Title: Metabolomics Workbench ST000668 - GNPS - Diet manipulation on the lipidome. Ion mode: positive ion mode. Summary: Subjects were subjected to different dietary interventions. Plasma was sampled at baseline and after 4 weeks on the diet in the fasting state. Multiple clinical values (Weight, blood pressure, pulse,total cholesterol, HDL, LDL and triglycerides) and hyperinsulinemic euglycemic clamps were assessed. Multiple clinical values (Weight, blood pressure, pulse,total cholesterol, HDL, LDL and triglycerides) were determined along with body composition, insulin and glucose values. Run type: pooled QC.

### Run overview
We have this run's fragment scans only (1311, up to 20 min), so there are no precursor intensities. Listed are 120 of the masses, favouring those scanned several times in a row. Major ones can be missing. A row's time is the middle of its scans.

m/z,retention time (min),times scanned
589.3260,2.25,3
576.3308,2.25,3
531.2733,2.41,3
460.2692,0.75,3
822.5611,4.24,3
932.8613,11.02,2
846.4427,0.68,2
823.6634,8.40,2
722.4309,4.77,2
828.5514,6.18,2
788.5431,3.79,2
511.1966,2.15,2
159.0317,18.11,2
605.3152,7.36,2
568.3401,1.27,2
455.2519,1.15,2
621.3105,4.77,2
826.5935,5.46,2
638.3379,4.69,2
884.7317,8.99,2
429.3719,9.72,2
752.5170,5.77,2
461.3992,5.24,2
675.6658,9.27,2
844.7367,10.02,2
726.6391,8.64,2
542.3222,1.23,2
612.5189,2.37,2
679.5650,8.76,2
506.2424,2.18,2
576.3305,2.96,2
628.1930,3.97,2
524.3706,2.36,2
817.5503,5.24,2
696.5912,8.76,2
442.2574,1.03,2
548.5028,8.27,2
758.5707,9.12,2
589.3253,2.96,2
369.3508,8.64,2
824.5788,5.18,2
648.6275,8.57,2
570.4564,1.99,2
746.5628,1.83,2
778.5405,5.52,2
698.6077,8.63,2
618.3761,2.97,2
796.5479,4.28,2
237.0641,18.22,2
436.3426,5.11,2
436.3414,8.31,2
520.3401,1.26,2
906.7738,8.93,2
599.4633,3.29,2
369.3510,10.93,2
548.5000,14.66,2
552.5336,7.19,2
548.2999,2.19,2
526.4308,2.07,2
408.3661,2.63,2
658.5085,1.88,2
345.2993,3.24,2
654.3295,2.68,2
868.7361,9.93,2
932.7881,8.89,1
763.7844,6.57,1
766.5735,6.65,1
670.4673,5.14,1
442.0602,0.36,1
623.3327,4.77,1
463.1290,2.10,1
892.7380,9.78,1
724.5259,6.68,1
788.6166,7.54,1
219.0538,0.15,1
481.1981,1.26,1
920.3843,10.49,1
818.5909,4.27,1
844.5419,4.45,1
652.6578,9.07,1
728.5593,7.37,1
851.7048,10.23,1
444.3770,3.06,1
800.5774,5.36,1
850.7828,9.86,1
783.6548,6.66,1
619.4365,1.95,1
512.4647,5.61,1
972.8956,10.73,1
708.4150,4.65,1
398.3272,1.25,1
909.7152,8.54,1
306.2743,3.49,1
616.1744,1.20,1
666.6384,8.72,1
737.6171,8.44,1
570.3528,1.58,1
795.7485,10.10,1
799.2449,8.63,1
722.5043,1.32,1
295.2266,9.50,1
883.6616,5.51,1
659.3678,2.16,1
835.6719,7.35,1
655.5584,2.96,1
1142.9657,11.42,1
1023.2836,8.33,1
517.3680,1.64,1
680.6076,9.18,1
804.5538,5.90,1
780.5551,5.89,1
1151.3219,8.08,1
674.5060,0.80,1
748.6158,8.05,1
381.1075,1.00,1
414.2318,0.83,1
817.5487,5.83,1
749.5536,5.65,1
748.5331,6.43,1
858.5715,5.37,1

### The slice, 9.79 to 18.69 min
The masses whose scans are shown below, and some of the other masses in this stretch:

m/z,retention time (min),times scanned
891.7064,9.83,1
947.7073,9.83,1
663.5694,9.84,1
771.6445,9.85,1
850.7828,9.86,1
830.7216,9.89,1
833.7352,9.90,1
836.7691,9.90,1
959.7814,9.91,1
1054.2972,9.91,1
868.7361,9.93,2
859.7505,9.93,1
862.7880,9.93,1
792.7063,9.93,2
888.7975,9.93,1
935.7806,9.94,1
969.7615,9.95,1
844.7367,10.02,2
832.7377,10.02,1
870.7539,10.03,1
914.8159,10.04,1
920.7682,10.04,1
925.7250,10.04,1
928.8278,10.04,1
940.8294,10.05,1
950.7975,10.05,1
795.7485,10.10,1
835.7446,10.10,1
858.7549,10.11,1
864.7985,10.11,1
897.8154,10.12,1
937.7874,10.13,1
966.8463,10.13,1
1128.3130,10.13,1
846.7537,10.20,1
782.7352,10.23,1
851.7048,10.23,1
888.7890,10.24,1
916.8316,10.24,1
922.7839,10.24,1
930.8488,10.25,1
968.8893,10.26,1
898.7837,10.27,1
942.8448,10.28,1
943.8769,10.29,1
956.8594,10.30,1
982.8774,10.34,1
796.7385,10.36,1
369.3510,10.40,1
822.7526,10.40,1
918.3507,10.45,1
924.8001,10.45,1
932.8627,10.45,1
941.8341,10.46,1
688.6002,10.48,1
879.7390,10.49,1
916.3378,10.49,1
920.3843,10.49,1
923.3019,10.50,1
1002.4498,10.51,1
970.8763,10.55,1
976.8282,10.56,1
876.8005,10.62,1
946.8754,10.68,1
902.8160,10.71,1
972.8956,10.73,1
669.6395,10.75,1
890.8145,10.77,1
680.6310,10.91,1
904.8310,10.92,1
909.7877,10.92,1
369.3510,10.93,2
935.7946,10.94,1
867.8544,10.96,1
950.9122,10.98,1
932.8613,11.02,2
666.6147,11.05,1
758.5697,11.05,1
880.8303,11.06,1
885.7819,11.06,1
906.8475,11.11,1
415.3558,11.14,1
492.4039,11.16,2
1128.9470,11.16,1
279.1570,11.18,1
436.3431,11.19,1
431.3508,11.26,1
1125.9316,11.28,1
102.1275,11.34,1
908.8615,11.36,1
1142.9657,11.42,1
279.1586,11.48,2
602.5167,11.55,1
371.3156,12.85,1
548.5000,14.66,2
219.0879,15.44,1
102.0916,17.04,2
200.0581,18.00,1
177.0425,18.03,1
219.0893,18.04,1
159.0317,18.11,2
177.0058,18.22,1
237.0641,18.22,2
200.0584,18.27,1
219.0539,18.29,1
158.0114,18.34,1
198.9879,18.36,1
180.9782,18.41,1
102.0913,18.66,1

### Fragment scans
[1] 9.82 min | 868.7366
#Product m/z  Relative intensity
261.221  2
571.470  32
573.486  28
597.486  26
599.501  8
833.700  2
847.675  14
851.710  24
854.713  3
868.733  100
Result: Lipid: TG 52:6 (C55H94O6, [M+NH4]+).
Fragment ions:
- 261.221 = C18H29O+
- 571.470 = C37H63O4+
- 573.486 = C37H65O4+
- 597.486 = C39H65O4+
- 599.501 = C39H67O4+
- 833.700 = C55H93O5+ (H2O + NH3 lost)
- 851.710 = C55H95O6+ (NH3 lost)
- 868.733 = C55H98NO6+ precursor

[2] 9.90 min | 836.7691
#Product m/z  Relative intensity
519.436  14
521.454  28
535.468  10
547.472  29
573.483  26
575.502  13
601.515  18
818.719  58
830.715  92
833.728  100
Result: Tentative composition C52H102NO6+. Some main peaks are unassigned, so the spectrum may be mixed.

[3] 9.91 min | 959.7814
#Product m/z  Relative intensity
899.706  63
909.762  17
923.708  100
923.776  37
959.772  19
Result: Tentative composition C61H103N2O6+. This ion alone may not settle the call.

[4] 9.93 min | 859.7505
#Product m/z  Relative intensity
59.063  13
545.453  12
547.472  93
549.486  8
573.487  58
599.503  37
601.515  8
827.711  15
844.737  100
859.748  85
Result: Tentative composition C53H99N2O6+. This ion alone may not settle the call. (p = 0.83).
Fragment ions:
- 547.472 = C35H63O4+
- 549.486 = C35H65O4+
- 573.487 = C37H65O4+
- 599.503 = C39H67O4+
- 859.748 = C53H99N2O6+ precursor

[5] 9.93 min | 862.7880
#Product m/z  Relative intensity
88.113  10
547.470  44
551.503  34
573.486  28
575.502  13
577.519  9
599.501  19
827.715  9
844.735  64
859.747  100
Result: Tentative composition C54H104NO6+. Some main peaks are unassigned, so the spectrum may be mixed.

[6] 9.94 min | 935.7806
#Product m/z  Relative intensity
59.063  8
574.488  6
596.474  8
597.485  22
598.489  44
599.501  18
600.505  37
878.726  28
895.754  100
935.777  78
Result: Tentative composition C59H103N2O6+. This ion alone may not settle the call. (p = 0.84).
Fragment ions:
- 878.726 = C56H96NO6+ (C3H7N lost)
- 895.754 = C56H99N2O6+ (C3H4 lost)
- 935.777 = C59H103N2O6+ precursor

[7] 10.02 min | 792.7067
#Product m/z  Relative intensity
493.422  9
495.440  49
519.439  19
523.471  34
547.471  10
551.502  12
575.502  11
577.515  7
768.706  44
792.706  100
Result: Composition C49H94NO6+; not identified further. (p = 0.99).
Fragment ions:
- 493.422 = C31H57O4+
- 495.440 = C31H59O4+
- 519.439 = C33H59O4+
- 523.471 = C33H63O4+
- 547.471 = C35H63O4+
- 551.502 = C35H67O4+
- 575.502 = C37H67O4+
- 577.515 = C37H69O4+
- 792.706 = C49H94NO6+ precursor

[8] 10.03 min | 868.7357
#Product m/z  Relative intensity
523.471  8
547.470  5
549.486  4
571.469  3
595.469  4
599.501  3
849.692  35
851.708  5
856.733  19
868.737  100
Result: Composition C55H98NO6+; not identified further. (p = 0.99).
Fragment ions:
- 523.471 = C33H63O4+
- 547.470 = C35H63O4+
- 549.486 = C35H65O4+
- 571.469 = C37H63O4+
- 595.469 = C39H63O4+
- 599.501 = C39H67O4+
- 851.708 = C55H95O6+ (NH3 lost)
- 868.737 = C55H98NO6+ precursor

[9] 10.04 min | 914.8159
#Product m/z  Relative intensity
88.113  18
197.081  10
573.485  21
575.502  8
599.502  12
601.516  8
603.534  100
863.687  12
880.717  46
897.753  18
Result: Ion C58H108NO6+, likely [M+NH4]+ of C58H104O6; structure open. (p = 0.86). Class: Glycerolipids.
Fragment ions:
- 197.081 = C10H13O4+
- 573.485 = C37H65O4+
- 575.502 = C37H67O4+
- 599.502 = C39H67O4+
- 601.516 = C39H69O4+
- 603.534 = C39H71O4+

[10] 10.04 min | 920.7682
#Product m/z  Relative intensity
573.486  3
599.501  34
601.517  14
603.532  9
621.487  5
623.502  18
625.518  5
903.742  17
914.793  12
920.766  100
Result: Lipid: TG 56:8 (C59H98O6, [M+NH4]+).
Fragment ions:
- 573.486 = C37H65O4+
- 599.501 = C39H67O4+
- 601.517 = C39H69O4+
- 603.532 = C39H71O4+
- 621.487 = C41H65O4+
- 623.502 = C41H67O4+
- 625.518 = C41H69O4+
- 903.742 = C59H99O6+ (NH3 lost)
- 920.766 = C59H102NO6+ precursor

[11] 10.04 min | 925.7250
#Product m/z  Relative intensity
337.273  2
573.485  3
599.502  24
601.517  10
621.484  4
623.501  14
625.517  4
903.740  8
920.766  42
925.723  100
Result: Elutes with scan 10, and the two masses fit one molecule, C59H98O6, as [M+NH4]+ there and [M+Na]+ here. So this ion is probably C59H98NaO6+.

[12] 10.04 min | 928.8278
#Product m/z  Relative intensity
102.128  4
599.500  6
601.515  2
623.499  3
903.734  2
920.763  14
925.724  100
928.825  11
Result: Tentative composition C59H110NO6+. This scan alone may not settle the call. Some main peaks are unassigned, so the spectrum may be mixed.

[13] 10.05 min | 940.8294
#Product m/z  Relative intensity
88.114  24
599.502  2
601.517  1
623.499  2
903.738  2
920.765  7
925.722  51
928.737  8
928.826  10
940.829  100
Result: Composition C60H110NO6+; not identified further. This scan alone may not settle the call.

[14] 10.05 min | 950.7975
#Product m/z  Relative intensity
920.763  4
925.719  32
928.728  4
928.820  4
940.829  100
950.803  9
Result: Tentative composition C61H106NO6+. What was isolated is the M+2 isotope of that ion.

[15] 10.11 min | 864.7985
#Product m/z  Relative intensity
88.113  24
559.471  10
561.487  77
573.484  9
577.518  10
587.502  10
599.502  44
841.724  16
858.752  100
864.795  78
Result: Tentative composition C54H106NO6+. This scan alone may not settle the call. Some main peaks are unassigned, so the spectrum may be mixed.

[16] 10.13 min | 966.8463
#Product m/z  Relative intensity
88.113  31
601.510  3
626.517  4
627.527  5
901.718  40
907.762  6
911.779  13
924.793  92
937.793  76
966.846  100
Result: Tentative composition C62H112NO6+.

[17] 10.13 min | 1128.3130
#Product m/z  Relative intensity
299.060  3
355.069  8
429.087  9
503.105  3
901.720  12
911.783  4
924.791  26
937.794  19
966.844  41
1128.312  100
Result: Likely siloxane background ion. This scan alone may not settle the call. (p = 0.93)

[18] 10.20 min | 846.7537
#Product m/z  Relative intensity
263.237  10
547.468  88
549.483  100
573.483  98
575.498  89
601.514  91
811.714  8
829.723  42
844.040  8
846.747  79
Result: Lipid: TG 50:3 (C53H96O6, [M+NH4]+).
Fragment ions:
- 263.237 = C18H31O+
- 547.468 = C35H63O4+
- 549.483 = C35H65O4+
- 573.483 = C37H65O4+
- 575.498 = C37H67O4+
- 601.514 = C39H69O4+
- 811.714 = C53H95O5+ (H2O + NH3 lost)
- 829.723 = C53H97O6+ (NH3 lost)
- 846.747 = C53H100NO6+ precursor

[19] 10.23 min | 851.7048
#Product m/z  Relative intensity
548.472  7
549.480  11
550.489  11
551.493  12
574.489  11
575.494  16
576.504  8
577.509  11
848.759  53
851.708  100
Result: Comes out with scan 18, and the two masses fit one molecule, C53H96O6, as [M+NH4]+ there and [M+Na]+ here. That would make the ion C53H96NaO6+.

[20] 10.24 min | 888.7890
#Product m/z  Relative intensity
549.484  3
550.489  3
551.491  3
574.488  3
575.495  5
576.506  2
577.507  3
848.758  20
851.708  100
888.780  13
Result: Tentative composition C56H104NO6+. What was isolated is the M+2 isotope of that ion.

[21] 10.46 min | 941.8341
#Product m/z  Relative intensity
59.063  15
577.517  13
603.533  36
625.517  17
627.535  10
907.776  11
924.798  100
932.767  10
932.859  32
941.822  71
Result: Tentative composition C59H109N2O6+. This ion alone may not settle the call. (p = 0.73).
Fragment ions:
- 627.535 = C41H71O4+
- 924.798 = C59H106NO6+ (NH3 lost)
- 941.822 = C59H109N2O6+ precursor

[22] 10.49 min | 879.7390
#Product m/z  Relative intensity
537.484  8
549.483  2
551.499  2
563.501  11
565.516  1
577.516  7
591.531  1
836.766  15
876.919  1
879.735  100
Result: Tentative composition C55H100NaO6+. The call may need more than this one scan. (p = 0.66)

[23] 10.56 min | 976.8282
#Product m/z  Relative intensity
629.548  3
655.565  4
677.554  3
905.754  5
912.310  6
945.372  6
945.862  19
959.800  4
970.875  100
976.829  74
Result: Tentative composition C63H110NO6+. Some main peaks are unassigned, so the spectrum may be mixed.

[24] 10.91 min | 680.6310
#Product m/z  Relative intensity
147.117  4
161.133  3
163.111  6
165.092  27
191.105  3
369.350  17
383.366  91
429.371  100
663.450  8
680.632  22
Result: Ion C46H82NO2+, likely [M+NH4]+ of C46H78O2; structure open. (p = 0.93). Class: Steroids and steroid derivatives.
Fragment ions:
- 163.111 = C11H15O+
- 165.092 = C10H13O2+
- 369.350 = C27H45+
- 383.366 = C28H47+
- 429.371 = C29H49O2+
- 680.632 = C46H82NO2+ precursor
Candidates for C46H78O2 [M+NH4]+, with the chance of each:
- CCCCCCC=CC=CCCCCCCCC(=O)OC1CCC2(C)C(=CCC3C2CCC2(C)C(C(C)CCC(C)C(C)C)CCC32)C1, p=27%
- CCCCCC=CCC=CCCCCCCCC(=O)OC1CCC2(C)C(=CCC3C2CCC2(C)C(C(C)CCCCC(C)C)CCC32)C1, p=4%
- CCC=CCC=CCCCCCCCCCC(=O)OC1CCC2(C)C(=CCC3C2CCC2(C)C(C(C)CCC(CC)C(C)C)CCC32)C1, p=3%
- not listed, p=66%

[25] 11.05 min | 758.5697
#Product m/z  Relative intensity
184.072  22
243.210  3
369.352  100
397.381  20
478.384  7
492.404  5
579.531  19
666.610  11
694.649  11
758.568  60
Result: Tentative composition C42H81NO8P+. (p = 0.69).
Fragment ions:
- 184.072 = C5H15NO4P+
- 369.352 = C27H45+
- 397.381 = C29H49+
- 492.404 = C30H54NO4+
- 579.531 = C37H71O4+
- 758.568 = C42H81NO8P+ precursor

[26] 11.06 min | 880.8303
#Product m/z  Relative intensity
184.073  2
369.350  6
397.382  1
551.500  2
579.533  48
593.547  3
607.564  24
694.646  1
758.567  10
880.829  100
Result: triacylglycerol; TG 52:0; C55H106O6; [M+NH4]+.
Fragment ions:
- 369.350 = C27H45+
- 551.500 = C35H67O4+
- 579.533 = C37H71O4+
- 593.547 = C38H73O4+
- 607.564 = C39H75O4+
- 880.829 = C55H110NO6+ precursor

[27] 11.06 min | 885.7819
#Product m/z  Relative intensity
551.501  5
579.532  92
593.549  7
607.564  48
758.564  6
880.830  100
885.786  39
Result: Elutes with scan 26, and together they fit one molecule, C55H106O6, as [M+NH4]+ there and [M+Na]+ here. That would make the ion C55H106NaO6+.

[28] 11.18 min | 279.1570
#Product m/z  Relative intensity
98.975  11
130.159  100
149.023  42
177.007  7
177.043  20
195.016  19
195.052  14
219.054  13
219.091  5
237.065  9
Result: Tentative composition C16H23O4+. Some main peaks are unassigned, so the spectrum may be mixed.

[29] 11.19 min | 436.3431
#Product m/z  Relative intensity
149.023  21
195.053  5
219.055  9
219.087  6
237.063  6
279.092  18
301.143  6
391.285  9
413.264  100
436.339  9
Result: Tentative composition C26H46NO4+. This scan alone may not settle the call. Some main peaks are unassigned, so the spectrum may be mixed.

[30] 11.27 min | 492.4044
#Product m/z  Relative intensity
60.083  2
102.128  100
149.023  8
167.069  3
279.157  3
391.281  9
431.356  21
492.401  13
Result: Tentative composition C30H54NO4+. This scan alone may not settle the call. (p = 0.71).
Fragment ions:
- 102.128 = C6H16N+
- 149.023 = C8H5O3+
- 391.281 = C24H39O4+
- 492.401 = C30H54NO4+ precursor

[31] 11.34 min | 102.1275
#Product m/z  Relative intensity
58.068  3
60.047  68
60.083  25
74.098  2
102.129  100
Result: Tentative composition C6H16N+.

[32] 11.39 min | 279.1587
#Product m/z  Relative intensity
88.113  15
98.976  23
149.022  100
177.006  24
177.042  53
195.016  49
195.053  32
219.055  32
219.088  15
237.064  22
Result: Ion C16H23O4+, likely [M+H]+ of C16H22O4; structure open. Some main peaks are unassigned, so the spectrum may be mixed.

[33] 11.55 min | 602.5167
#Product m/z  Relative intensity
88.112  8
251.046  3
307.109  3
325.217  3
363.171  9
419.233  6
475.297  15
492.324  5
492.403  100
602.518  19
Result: Tentative formulas, best first: C38H68NO4+ 0.12. By mass alone: 88.112 C5H14N+.

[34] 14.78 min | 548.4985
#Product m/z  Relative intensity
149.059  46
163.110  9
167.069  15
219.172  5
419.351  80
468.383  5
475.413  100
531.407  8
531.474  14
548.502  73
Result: [M+NH4]+ of C35H62O3; probably Irganox 1076, CCCCCCCCCCCCCCCCCCOC(=O)CCc1cc(C(C)(C)C)c(O)c(C(C)(C)C)c1 or a near isomer. (p = 0.77).
Fragment ions:
- 149.059 = C9H9O2+
- 167.069 = C9H11O3+
- 419.351 = C27H47O3+
- 475.413 = C31H55O3+ (C4H11N lost)
- 531.474 = C35H63O3+ (NH3 lost)
- 548.502 = C35H66NO3+ precursor

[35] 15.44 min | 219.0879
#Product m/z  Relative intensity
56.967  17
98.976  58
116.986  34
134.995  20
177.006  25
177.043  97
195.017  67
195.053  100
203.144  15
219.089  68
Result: Likely metal adduct ion. (p = 0.55)

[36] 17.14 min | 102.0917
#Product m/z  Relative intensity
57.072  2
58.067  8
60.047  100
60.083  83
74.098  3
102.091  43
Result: Tentative composition C5H12NO+.

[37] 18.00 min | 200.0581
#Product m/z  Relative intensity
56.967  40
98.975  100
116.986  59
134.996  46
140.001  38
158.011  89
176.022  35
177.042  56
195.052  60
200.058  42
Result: Probably not a sample metabolite as such: calcium adduct ion, CaC7H14NO3+. (p = 0.80)

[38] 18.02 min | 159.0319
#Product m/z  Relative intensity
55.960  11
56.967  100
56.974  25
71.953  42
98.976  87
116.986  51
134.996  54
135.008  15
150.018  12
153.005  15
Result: Likely inorganic or metal-containing ion. (p = 0.80)

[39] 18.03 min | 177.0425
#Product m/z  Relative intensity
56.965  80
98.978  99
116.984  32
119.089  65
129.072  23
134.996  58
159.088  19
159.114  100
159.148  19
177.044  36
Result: Losses from the precursor: C3H6 to 134.996.

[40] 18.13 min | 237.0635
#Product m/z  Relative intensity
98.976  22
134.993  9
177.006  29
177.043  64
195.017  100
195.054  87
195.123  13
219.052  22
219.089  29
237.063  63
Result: Likely metal adduct ion. (p = 0.68)

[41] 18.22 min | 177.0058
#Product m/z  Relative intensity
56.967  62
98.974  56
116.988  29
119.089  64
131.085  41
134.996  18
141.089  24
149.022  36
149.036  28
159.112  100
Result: Losses from the precursor: C2H2O to 134.996.

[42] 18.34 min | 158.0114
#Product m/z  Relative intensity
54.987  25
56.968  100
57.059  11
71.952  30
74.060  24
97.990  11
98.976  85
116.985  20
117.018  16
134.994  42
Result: Likely inorganic or metal-containing ion. (p = 0.80)

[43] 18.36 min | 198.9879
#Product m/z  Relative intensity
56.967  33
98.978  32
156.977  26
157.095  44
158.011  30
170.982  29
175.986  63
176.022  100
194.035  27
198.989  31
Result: Losses from the precursor: C2H2O to 156.977.

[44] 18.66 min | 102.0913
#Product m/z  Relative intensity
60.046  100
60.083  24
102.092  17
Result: Tentative composition C5H12NO+. Some main peaks are unassigned, so the spectrum may be mixed.

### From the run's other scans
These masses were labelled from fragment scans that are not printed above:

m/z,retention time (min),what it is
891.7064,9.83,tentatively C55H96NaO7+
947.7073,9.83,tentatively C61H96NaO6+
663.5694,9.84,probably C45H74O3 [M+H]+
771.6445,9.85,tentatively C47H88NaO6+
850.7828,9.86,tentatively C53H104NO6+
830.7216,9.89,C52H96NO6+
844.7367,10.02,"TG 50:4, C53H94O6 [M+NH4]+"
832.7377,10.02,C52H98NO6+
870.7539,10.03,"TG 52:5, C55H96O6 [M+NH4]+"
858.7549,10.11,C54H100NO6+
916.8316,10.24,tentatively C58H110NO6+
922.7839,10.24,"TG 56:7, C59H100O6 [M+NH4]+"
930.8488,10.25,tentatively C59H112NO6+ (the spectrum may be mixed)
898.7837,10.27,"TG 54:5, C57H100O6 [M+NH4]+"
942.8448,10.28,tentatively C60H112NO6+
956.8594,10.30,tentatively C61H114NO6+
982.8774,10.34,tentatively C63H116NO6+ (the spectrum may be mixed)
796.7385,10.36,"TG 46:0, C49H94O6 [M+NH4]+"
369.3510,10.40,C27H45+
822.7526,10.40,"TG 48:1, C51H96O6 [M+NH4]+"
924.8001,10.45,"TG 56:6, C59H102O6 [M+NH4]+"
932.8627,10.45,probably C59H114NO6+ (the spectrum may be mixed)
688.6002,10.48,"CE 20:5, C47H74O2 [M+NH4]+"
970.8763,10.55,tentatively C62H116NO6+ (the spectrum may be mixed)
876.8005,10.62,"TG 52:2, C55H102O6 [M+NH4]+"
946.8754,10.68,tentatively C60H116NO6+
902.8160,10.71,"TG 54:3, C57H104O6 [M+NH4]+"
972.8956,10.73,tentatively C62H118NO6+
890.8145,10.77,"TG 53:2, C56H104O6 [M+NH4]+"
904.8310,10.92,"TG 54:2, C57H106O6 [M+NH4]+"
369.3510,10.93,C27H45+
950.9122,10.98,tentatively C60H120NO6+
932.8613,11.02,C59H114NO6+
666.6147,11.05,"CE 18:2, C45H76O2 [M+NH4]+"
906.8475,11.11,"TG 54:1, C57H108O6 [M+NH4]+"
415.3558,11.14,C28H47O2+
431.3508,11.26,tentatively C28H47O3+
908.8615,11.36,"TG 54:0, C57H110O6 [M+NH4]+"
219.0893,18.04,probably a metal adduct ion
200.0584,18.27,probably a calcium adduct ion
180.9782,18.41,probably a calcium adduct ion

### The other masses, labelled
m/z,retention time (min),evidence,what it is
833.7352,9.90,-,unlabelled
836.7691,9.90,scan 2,tentatively C52H102NO6+ (the spectrum may be mixed)
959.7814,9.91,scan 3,tentatively C61H103N2O6+
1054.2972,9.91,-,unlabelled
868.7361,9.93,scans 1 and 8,"TG 52:6, C55H94O6 [M+NH4]+"
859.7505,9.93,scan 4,tentatively C53H99N2O6+
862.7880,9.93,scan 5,tentatively C54H104NO6+ (the spectrum may be mixed)
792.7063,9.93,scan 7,C49H94NO6+
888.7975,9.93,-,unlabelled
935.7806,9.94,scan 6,tentatively C59H103N2O6+
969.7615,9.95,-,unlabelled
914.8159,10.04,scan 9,probably C58H104O6 [M+NH4]+
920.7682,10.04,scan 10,"TG 56:8, C59H98O6 [M+NH4]+"
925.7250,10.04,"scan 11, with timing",probably [M+Na]+ of the molecule that gives 920.7682 (TG 56:8)
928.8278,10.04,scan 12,tentatively C59H110NO6+ (the spectrum may be mixed)
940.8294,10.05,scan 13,probably C60H110NO6+
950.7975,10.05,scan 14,perhaps an isotope peak of C61H106NO6+
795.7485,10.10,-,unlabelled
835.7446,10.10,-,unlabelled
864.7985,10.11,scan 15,tentatively C54H106NO6+ (the spectrum may be mixed)
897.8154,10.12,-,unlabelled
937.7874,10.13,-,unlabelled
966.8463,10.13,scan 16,tentatively C62H112NO6+
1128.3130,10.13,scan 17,probably a siloxane background ion
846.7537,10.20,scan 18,"TG 50:3, C53H96O6 [M+NH4]+"
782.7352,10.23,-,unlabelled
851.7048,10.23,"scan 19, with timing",probably [M+Na]+ of the molecule that gives 846.7537 (TG 50:3)
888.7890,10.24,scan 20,perhaps an isotope peak of C56H104NO6+
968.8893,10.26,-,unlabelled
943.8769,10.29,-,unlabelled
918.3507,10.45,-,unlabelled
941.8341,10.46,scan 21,tentatively C59H109N2O6+
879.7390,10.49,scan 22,tentatively C55H100NaO6+
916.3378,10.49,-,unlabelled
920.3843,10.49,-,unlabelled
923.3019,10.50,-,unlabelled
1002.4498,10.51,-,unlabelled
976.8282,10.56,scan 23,tentatively C63H110NO6+ (the spectrum may be mixed)
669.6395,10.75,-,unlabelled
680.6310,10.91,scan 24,probably C46H78O2 [M+NH4]+
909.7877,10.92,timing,probably [M+Na]+ of the molecule that gives 904.8310 (TG 54:2)
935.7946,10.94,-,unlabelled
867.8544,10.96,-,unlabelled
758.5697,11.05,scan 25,tentatively C42H81NO8P+
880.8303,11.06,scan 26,"TG 52:0, C55H106O6 [M+NH4]+"
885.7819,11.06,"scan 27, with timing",probably [M+Na]+ of the molecule that gives 880.8303 (TG 52:0)
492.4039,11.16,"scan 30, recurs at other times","tentatively C30H54NO4+ (perhaps background, or a peak's tail)"
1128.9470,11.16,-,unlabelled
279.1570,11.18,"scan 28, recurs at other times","tentatively C16H23O4+ (the spectrum may be mixed) (perhaps background, or a peak's tail)"
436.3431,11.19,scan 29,tentatively C26H46NO4+ (the spectrum may be mixed)
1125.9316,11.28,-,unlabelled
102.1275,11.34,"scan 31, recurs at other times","tentatively C6H16N+ (perhaps background, or a peak's tail)"
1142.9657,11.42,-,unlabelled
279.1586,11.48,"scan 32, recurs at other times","probably C16H22O4 [M+H]+ (the spectrum may be mixed) (perhaps background, or a peak's tail)"
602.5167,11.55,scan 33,unlabelled
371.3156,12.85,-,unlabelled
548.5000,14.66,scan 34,"likely Irganox 1076 or an isomer, C35H62O3 [M+NH4]+, usually a lab contaminant"
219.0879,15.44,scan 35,probably a metal adduct ion
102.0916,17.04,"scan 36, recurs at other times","tentatively C5H12NO+ (perhaps background, or a peak's tail)"
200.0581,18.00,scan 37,probably a calcium adduct ion
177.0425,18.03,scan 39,unlabelled
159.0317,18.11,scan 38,probably an inorganic or metal-containing ion
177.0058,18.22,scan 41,unlabelled
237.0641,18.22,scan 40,probably a metal adduct ion
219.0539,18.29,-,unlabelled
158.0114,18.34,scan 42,probably an inorganic or metal-containing ion
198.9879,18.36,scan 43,unlabelled
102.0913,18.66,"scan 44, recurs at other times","tentatively C5H12NO+ (the spectrum may be mixed) (perhaps background, or a peak's tail)"

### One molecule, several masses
- At 10.04 min, 2 masses probably come from one molecule, TG 56:8 (C59H98O6): 920.7682 [M+NH4]+ and 925.7250 [M+Na]+.
- At 10.20 min, 2 masses probably come from one molecule, TG 50:3 (C53H96O6): 846.7537 [M+NH4]+ and 851.7048 [M+Na]+.
- At 10.92 min, 2 masses probably come from one molecule, TG 54:2 (C57H106O6): 904.8310 [M+NH4]+ and 909.7877 [M+Na]+.
- At 11.06 min, 2 masses probably come from one molecule, TG 52:0 (C55H106O6): 880.8303 [M+NH4]+ and 885.7819 [M+Na]+.